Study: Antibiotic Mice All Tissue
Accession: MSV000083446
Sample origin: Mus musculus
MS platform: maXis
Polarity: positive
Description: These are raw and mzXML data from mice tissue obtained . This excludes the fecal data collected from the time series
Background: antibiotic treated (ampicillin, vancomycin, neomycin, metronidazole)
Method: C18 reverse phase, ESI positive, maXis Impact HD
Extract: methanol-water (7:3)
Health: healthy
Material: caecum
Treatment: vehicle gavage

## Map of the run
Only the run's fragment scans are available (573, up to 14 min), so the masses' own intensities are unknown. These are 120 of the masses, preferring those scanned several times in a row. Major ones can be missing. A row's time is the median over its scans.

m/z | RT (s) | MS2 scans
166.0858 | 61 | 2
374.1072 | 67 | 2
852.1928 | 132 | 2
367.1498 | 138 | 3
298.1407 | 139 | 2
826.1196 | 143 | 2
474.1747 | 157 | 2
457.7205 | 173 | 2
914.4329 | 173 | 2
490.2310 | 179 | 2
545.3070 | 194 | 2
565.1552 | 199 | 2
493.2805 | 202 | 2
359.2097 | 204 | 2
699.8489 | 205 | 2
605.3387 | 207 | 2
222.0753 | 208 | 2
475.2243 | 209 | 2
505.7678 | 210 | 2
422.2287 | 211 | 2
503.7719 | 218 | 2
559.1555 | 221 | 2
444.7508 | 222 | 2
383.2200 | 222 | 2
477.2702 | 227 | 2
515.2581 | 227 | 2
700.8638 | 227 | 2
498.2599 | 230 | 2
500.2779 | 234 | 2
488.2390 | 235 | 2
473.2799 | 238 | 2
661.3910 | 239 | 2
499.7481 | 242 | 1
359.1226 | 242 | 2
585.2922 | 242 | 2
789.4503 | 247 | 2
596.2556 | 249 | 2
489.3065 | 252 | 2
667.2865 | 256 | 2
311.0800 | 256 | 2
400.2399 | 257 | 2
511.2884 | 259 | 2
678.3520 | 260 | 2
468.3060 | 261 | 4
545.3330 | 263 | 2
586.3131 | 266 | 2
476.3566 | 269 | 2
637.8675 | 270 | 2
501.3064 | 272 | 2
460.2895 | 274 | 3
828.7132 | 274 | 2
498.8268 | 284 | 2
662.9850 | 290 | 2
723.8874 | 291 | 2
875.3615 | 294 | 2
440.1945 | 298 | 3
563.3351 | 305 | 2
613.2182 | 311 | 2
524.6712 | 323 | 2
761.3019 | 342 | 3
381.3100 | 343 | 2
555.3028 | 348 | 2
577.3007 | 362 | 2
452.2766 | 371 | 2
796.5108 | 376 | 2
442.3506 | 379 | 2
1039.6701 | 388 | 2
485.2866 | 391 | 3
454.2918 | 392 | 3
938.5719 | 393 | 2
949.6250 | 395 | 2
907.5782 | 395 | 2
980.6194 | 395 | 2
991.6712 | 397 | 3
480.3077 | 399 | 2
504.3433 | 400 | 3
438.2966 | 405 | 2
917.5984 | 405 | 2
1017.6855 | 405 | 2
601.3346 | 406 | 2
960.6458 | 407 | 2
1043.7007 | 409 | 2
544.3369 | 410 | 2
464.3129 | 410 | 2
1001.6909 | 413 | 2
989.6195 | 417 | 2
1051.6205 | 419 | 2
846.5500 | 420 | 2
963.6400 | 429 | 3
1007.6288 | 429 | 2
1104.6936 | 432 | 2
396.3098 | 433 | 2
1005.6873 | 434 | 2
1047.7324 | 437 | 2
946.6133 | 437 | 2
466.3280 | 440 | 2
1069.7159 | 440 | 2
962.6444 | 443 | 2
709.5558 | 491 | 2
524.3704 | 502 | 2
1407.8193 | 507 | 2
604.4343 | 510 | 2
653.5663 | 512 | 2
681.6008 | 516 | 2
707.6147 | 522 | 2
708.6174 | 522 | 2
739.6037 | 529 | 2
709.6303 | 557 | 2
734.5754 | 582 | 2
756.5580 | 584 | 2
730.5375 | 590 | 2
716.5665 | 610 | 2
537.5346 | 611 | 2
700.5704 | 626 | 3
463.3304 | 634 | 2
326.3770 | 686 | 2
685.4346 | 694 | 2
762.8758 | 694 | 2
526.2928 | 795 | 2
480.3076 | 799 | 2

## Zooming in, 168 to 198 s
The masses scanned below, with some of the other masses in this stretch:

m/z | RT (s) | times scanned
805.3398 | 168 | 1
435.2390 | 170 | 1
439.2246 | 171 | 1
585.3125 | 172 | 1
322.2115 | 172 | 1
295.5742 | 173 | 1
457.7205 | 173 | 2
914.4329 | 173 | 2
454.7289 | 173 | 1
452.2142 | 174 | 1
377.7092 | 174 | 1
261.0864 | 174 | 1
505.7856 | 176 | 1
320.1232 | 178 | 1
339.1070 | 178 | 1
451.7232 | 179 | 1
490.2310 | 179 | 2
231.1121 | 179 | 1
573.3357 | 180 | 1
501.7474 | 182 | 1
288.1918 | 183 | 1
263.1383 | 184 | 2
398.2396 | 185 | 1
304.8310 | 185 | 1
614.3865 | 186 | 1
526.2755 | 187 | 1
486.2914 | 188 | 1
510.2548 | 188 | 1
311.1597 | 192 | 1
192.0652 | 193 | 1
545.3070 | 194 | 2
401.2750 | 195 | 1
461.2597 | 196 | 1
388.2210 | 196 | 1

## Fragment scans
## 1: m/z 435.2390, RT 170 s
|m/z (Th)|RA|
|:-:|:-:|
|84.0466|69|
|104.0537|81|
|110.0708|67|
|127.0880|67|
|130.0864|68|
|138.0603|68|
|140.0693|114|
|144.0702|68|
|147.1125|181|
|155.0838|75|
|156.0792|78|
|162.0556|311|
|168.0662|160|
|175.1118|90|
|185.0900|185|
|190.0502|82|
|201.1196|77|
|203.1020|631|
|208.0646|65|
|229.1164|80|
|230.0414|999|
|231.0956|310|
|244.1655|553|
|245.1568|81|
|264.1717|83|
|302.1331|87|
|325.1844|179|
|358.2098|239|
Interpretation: No confident formula. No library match.

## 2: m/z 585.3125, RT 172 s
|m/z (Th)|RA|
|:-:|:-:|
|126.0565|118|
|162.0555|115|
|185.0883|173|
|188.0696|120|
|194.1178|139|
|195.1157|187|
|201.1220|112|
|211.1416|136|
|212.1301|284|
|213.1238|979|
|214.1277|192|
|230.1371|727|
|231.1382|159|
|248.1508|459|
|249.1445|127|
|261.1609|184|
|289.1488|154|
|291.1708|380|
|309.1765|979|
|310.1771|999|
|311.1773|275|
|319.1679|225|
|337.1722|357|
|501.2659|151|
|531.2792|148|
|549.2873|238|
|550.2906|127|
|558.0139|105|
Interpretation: Ion C27H45N4O10+, likely [M+H]+ of C27H44N4O10; structure open.
Structure candidates for C27H44N4O10 [M+H]+, most likely first:
0.15 CC(C)CC(NCC(=O)C(O)C(O)C(O)CO)C(=O)N1CCCC1C(=O)N1CCCC1C(=O)N1CCCC1C(=O)O (in silico)
0.05 CCC(C)C(NCC(=O)C(O)C(O)C(O)CO)C(=O)N1CCCC1C(=O)N1CCCC1C(=O)N1CCCC1C(=O)O (in silico)
0.80 something else
Peak formulas, by exact mass:
162.0555 C9H8NO2+
188.0696 C11H10NO2+
194.1178 C11H16NO2+
195.1157 C15H15+
201.1220 C9H17N2O3+
211.1416 C6H19N4O4+
212.1301 C14H16N2+•
213.1238 C10H17N2O3+
248.1508 C11H22NO5+
249.1445 C10H21N2O5+
261.1609 C15H21N2O2+
289.1488 C11H21N4O5+
291.1708 C16H23N2O3+
309.1765 C11H25N4O6+
310.1771 C15H24N3O4+
319.1679 C22H23O2+
337.1722 C12H25N4O7+
501.2659 C25H41O10+ (loss of C2H4N4)
531.2792 C27H39N4O7+ (loss of 3 H2O)
549.2873 C27H41N4O8+ (loss of 2 H2O)

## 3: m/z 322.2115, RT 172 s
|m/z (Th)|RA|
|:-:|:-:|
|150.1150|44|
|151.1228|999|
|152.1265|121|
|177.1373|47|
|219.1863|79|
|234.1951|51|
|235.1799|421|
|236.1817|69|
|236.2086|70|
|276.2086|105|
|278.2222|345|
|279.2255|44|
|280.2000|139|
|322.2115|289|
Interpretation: Ion C17H28N3O3+, likely [M+H]+ of C17H27N3O3; structure open. A better scan would help confirm this.
Peak formulas, by exact mass:
151.1228 C9H15N2+
177.1373 C11H17N2+
219.1863 C14H23N2+
234.1951 C14H24N3+ (loss of C3H4O3)
235.1799 C14H23N2O+ (loss of C3H5NO2)
276.2086 C16H26N3O+ (loss of CH2O2)
278.2222 C16H28N3O+ (loss of CO2)
280.2000 C15H26N3O2+ (loss of C2H2O)
322.2115 C17H28N3O3+ (precursor)

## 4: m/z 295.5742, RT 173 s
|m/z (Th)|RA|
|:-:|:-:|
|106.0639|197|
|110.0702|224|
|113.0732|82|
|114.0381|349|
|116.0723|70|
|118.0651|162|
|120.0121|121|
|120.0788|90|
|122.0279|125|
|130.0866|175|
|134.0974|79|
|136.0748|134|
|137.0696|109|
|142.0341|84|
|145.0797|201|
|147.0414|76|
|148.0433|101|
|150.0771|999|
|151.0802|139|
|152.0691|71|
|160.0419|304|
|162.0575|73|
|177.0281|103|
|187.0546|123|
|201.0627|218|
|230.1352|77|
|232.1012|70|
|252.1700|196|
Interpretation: No confident formula. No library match.

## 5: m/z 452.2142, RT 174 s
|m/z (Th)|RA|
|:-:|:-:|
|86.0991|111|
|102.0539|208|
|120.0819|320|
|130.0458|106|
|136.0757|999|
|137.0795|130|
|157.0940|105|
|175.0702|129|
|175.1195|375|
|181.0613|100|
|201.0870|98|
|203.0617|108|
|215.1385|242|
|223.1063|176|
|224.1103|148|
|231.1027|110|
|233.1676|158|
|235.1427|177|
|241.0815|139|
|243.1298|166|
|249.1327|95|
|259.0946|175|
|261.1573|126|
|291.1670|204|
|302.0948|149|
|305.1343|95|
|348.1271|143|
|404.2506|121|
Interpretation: By mass alone: 120.0819 C8H10N+, 102.0539 C4H8NO2+. No confident formula. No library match.

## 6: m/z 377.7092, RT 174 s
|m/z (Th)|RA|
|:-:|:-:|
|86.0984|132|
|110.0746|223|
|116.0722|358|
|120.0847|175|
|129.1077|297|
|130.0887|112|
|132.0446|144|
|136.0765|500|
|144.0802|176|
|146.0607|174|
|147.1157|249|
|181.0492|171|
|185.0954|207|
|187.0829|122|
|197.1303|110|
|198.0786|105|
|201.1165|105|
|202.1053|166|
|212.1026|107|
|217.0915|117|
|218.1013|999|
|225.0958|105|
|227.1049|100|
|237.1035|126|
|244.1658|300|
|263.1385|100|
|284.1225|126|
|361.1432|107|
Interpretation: By mass alone: 144.0802 C10H10N+, 136.0765 C8H10NO+. No confident formula. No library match.

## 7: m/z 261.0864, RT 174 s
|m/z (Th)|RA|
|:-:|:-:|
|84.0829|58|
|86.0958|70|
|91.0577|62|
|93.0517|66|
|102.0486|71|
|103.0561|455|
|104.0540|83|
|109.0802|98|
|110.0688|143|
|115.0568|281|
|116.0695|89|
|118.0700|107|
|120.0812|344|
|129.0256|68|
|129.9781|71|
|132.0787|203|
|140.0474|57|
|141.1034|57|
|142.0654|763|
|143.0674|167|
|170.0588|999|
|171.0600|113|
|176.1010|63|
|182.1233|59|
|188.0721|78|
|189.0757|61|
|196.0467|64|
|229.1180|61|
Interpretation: Best ion formula, uncertain: C13H13N2O4+.
Structure candidates for C13H12N2O4 [M+H]+, most likely first:
0.34 O=C(O)C1Cc2c([nH]c3ccccc23)C(C(=O)O)N1
0.66 something else
Peak formulas, by exact mass:
120.0812 C8H10N+
142.0654 C10H8N+
170.0588 C11H8NO+ (loss of C2H5NO3)

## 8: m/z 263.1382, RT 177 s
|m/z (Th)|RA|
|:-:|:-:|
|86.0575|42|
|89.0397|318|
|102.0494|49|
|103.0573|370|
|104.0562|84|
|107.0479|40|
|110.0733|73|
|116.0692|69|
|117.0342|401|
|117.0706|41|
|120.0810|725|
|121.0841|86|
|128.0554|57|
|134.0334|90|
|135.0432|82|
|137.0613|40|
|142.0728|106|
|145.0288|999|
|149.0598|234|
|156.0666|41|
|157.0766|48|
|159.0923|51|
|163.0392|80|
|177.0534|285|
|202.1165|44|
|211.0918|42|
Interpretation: Ion C14H19N2O3+, likely [M+H]+ of C14H18N2O3; structure open.
Structure candidates for C14H18N2O3 [M+H]+, most likely first:
0.33 COc1cc(C=CC(=O)N2CCNCC2)ccc1O
0.67 something else
Peak formulas, by exact mass:
89.0397 C7H5+
107.0479 C7H7O+
117.0342 C8H5O+
117.0706 C9H9+
120.0810 C8H10N+
135.0432 C8H7O2+
145.0288 C9H5O2+
149.0598 C9H9O2+
156.0666 C7H10NO3+
157.0766 C10H9N2+
159.0923 C10H11N2+
163.0392 C9H7O3+
177.0534 C10H9O3+ (loss of C4H10N2)

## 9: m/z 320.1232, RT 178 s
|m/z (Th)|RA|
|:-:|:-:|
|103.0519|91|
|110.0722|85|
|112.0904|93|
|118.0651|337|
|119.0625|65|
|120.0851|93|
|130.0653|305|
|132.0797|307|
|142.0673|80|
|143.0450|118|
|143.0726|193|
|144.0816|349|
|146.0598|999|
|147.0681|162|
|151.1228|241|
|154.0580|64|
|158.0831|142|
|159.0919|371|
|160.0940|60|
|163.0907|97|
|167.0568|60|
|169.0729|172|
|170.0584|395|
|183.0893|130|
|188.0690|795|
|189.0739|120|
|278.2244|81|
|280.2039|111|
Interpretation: Tentatively O=C(CCC(=O)NC(Cc1c[nH]c2ccccc12)C(=O)O)NO or a related isomer (C15H17N3O5, [M+H]+).
Peak formulas, by exact mass:
118.0651 C8H8N+
130.0653 C9H8N+
132.0797 C9H10N+
143.0450 C5H7N2O3+
143.0726 C10H9N+•
144.0816 C10H10N+
146.0598 C9H8NO+
147.0681 C9H9NO+•
151.1228 C9H15N2+
158.0831 C10H10N2+•
159.0919 C10H11N2+
169.0729 C8H11NO3+•
170.0584 C8H10O4+•
183.0893 C9H13NO3+•

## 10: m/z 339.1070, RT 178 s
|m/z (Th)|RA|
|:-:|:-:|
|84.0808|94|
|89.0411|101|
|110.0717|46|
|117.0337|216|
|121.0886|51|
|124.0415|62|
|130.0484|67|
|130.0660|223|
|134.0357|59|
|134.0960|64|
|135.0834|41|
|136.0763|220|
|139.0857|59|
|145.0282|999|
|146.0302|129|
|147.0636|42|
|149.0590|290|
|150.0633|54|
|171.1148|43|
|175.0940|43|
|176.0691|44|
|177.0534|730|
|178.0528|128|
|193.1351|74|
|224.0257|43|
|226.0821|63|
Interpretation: Ion C16H19O8+, likely [M+H]+ of C16H18O8; structure open. A better scan would help confirm this.
Peak formulas, by exact mass:
117.0337 C8H5O+
145.0282 C9H5O2+
149.0590 C9H9O2+
177.0534 C10H9O3+

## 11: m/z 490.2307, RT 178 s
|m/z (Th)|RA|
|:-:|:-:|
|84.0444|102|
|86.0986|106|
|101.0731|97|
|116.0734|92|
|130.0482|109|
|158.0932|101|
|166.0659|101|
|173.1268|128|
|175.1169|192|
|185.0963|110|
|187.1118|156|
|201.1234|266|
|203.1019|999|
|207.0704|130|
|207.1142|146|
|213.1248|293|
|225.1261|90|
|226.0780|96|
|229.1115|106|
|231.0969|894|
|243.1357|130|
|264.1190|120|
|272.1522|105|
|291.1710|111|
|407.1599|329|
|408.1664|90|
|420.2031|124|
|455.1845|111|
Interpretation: By mass alone: 84.0444 C4H6NO+. No confident formula. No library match.

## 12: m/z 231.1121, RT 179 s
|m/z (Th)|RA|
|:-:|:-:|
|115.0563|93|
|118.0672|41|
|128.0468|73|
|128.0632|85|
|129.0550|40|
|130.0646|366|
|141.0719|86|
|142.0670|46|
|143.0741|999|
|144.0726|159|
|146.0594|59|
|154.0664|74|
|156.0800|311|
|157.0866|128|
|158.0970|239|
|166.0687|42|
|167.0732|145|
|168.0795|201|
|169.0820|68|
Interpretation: Tentatively Tetrahydroharman-3-carboxylic acid, CC1NC(C(=O)O)Cc2c1[nH]c1ccccc21 (C13H14N2O2, [M+H]+).
Structure candidates for C13H14N2O2 [M+H]+, most likely first:
0.69 Tetrahydroharman-3-carboxylic acid, CC1NC(C(=O)O)Cc2c1[nH]c1ccccc21
0.04 CC1c2c([nH]c3ccccc23)CNC1C(=O)O
0.27 something else
Peak formulas, by exact mass:
130.0646 C9H8N+
143.0741 C10H9N+•
146.0594 C9H8NO+ (loss of C4H7NO)
156.0800 C11H10N+ (loss of C2H5NO2)
158.0970 C11H12N+ (loss of C2H3NO2)
167.0732 C12H9N+•
168.0795 C12H10N+ (loss of CH5NO2)

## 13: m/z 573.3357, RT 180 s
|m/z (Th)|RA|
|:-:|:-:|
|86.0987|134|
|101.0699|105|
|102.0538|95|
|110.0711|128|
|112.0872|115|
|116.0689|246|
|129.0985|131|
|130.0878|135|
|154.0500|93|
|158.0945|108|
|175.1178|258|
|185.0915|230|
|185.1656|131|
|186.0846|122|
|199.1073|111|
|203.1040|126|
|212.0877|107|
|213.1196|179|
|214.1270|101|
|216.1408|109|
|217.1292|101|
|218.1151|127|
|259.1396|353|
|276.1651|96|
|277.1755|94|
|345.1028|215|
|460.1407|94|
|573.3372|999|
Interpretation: By mass alone: 102.0538 C4H8NO2+, 101.0699 C4H9N2O+. No confident formula. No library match.

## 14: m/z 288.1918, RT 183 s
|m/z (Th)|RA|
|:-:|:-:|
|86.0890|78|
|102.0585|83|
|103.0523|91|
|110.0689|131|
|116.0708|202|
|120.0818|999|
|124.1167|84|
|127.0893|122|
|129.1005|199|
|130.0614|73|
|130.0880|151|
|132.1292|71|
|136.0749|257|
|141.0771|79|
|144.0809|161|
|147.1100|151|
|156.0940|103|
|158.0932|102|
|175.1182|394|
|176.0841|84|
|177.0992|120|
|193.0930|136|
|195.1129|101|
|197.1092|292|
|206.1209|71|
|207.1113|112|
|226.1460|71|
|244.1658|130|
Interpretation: Best ion formula, uncertain: C13H26N3O4+. The call may need more than this one scan.
Peak formulas, by exact mass:
116.0708 C5H10NO2+
120.0818 C8H10N+
130.0614 C4H8N3O2+
136.0749 C8H10NO+
144.0809 C10H10N+
156.0940 C12H12+•
158.0932 C6H12N3O2+
195.1129 C10H15N2O2+
207.1113 C11H15N2O2+
244.1658 C11H22N3O3+ (loss of C2H4O)

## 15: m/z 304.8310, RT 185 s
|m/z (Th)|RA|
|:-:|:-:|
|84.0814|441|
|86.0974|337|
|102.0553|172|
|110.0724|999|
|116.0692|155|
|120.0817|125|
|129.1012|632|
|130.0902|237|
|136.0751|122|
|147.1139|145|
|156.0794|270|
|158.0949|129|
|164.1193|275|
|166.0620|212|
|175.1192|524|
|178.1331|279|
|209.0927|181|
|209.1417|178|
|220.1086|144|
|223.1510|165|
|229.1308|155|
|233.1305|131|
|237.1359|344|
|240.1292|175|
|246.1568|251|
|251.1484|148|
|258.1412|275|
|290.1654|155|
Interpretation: By mass alone: 102.0553 C4H8NO2+, 86.0974 C5H12N+, 84.0814 C5H10N+. No confident formula. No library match.

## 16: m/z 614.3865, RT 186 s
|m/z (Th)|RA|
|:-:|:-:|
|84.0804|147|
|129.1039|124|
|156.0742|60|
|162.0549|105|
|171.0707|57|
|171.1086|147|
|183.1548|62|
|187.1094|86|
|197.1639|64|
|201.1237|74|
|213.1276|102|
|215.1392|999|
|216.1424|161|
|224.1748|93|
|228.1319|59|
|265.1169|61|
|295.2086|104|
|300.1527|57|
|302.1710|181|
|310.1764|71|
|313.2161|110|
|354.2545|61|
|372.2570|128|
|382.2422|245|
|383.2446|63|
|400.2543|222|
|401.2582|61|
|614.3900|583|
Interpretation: By mass alone: 84.0804 C5H10N+. No confident formula. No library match.

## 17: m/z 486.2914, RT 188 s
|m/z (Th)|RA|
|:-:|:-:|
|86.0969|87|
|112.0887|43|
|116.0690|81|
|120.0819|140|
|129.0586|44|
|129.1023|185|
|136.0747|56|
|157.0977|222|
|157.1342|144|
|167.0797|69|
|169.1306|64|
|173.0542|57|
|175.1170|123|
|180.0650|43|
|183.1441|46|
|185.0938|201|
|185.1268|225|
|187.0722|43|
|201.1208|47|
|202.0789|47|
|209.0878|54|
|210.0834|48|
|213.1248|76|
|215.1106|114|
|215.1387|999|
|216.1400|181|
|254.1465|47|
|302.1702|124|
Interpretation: Ion C22H40N5O7+, likely [M+H]+ of C22H39N5O7; structure open.
Peak formulas, by exact mass:
86.0969 C5H12N+
120.0819 C8H10N+
129.1023 C6H13N2O+
136.0747 C8H10NO+
157.0977 C7H13N2O2+
157.1342 C8H17N2O+
180.0650 C9H10NO3+
185.0938 C11H11N3+•
187.0722 C7H11N2O4+
209.0878 C5H13N4O5+
213.1248 C10H17N2O3+
215.1387 C10H19N2O3+
254.1465 C7H20N5O5+
302.1702 C13H24N3O5+

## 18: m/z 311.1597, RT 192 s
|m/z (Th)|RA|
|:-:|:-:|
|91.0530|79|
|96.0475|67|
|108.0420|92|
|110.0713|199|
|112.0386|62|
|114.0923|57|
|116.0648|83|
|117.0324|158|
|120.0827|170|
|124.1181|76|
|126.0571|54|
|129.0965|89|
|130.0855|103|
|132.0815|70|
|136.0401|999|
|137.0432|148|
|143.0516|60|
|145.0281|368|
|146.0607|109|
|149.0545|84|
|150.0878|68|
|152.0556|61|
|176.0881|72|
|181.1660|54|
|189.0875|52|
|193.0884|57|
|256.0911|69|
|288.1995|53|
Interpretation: By mass alone: 132.0815 C9H10N+, 114.0923 C6H12NO+. Candidate ion formulas, none certain: C15H23N2O5+, score 0.35. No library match.

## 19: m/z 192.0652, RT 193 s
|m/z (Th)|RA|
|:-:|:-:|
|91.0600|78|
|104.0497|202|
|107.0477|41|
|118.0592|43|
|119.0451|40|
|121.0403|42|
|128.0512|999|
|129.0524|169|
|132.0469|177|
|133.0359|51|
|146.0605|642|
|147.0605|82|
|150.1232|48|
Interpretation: Best ion formula, uncertain: C10H10NO3+. The call may need more than this one scan. Some main peaks are unassigned, so the spectrum may be mixed.

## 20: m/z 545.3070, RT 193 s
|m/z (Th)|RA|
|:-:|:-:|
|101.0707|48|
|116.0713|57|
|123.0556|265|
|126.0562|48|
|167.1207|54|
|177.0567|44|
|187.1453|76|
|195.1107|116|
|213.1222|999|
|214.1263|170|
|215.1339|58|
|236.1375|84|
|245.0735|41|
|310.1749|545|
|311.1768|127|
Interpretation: Ion C27H41N6O6+, likely [M+H]+ of C27H40N6O6; structure open.
Peak formulas, by exact mass:
101.0707 C4H9N2O+
116.0713 C5H10NO2+
123.0556 C6H7N2O+
187.1453 C9H19N2O2+
213.1222 C10H17N2O3+
310.1749 C15H24N3O4+

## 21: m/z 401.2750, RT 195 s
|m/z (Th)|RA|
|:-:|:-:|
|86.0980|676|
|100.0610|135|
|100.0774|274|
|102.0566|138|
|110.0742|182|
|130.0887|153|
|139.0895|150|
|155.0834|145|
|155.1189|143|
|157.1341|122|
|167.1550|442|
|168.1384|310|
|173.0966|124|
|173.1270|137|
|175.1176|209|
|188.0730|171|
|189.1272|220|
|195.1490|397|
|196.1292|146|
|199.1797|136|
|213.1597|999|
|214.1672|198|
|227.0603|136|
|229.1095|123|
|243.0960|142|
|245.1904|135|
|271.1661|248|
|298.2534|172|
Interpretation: By mass alone: 167.1550 C10H19N2+, 157.1341 C8H17N2O+, 155.1189 C8H15N2O+. No confident formula. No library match.

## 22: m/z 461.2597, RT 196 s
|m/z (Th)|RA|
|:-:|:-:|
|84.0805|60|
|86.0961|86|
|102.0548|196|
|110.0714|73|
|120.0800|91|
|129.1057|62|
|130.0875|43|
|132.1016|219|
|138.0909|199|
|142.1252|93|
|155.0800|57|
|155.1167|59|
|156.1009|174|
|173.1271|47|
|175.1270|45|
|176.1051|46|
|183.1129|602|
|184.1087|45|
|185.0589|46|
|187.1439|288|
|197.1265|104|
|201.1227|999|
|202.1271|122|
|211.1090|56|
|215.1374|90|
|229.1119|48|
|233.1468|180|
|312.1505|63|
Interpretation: Ion C20H37N4O8+, likely [M+H]+ of C20H36N4O8; structure open.
Structure candidates for C20H36N4O8 [M+H]+, most likely first:
0.08 CC(C)CC(NC(=O)C(NC(=O)C(NC(=O)C(N)CCC(=O)O)C(C)C)C(C)O)C(=O)O (in silico)
0.05 CCC(C)C(NC(=O)C(NC(=O)C(NC(=O)C(N)CCC(=O)O)C(C)C)C(C)O)C(=O)O (in silico)
0.87 something else
Peak formulas, by exact mass:
84.0805 C5H10N+
86.0961 C5H12N+
102.0548 C4H8NO2+
110.0714 C5H8N3+
120.0800 C8H10N+
132.1016 C6H14NO2+
138.0909 C8H12NO+
155.1167 C8H15N2O+
156.1009 C8H14NO2+
173.1271 C8H17N2O2+
183.1129 C9H15N2O2+
184.1087 C8H14N3O2+
185.0589 C12H9O2+
187.1439 C9H19N2O2+
201.1227 C9H17N2O3+
211.1090 C10H15N2O3+
215.1374 C10H19N2O3+

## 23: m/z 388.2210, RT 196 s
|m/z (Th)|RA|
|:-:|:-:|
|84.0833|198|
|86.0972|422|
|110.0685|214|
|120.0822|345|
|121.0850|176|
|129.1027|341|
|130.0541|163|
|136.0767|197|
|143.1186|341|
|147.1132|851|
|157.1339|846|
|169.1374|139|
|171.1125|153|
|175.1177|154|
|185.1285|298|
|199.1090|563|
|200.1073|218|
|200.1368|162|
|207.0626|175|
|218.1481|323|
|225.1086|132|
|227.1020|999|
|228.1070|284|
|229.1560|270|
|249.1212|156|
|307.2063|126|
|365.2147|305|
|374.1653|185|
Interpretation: By mass alone: 143.1186 C7H15N2O+, 136.0767 C8H10NO+, 121.0850 C5H13O3+, 86.0972 C5H12N+. No confident formula. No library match.

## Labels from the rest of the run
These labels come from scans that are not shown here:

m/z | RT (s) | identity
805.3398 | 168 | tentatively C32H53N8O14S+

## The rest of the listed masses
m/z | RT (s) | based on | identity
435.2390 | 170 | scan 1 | not assigned
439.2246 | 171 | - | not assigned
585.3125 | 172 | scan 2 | probably C27H44N4O10 [M+H]+
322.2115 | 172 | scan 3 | probably C17H27N3O3 [M+H]+
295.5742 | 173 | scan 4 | not assigned
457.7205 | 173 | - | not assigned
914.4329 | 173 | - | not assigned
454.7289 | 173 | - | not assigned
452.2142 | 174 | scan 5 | not assigned
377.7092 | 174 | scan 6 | not assigned
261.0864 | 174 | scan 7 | tentatively C13H13N2O4+
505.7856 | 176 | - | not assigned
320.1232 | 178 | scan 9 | tentatively O=C(CCC(=O)NC(Cc1c[nH]c2ccccc12)C(=O)O)NO or an isomer, C15H17N3O5 [M+H]+
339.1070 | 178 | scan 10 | probably C16H18O8 [M+H]+
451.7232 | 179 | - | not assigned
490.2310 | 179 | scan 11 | not assigned
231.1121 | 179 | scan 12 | tentatively Tetrahydroharman-3-carboxylic acid, C13H14N2O2 [M+H]+
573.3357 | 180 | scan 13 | not assigned
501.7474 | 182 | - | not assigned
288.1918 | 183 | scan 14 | tentatively C13H26N3O4+
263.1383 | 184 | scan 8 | probably C14H18N2O3 [M+H]+
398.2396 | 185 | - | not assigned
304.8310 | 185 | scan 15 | not assigned
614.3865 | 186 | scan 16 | not assigned
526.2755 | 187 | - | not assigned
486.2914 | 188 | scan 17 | probably C22H39N5O7 [M+H]+
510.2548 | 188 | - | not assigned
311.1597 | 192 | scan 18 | not assigned
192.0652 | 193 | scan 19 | tentatively C10H10NO3+ (the spectrum may be mixed)
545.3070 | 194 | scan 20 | probably C27H40N6O6 [M+H]+
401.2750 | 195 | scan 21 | not assigned
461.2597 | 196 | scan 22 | probably C20H36N4O8 [M+H]+
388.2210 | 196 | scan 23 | not assigned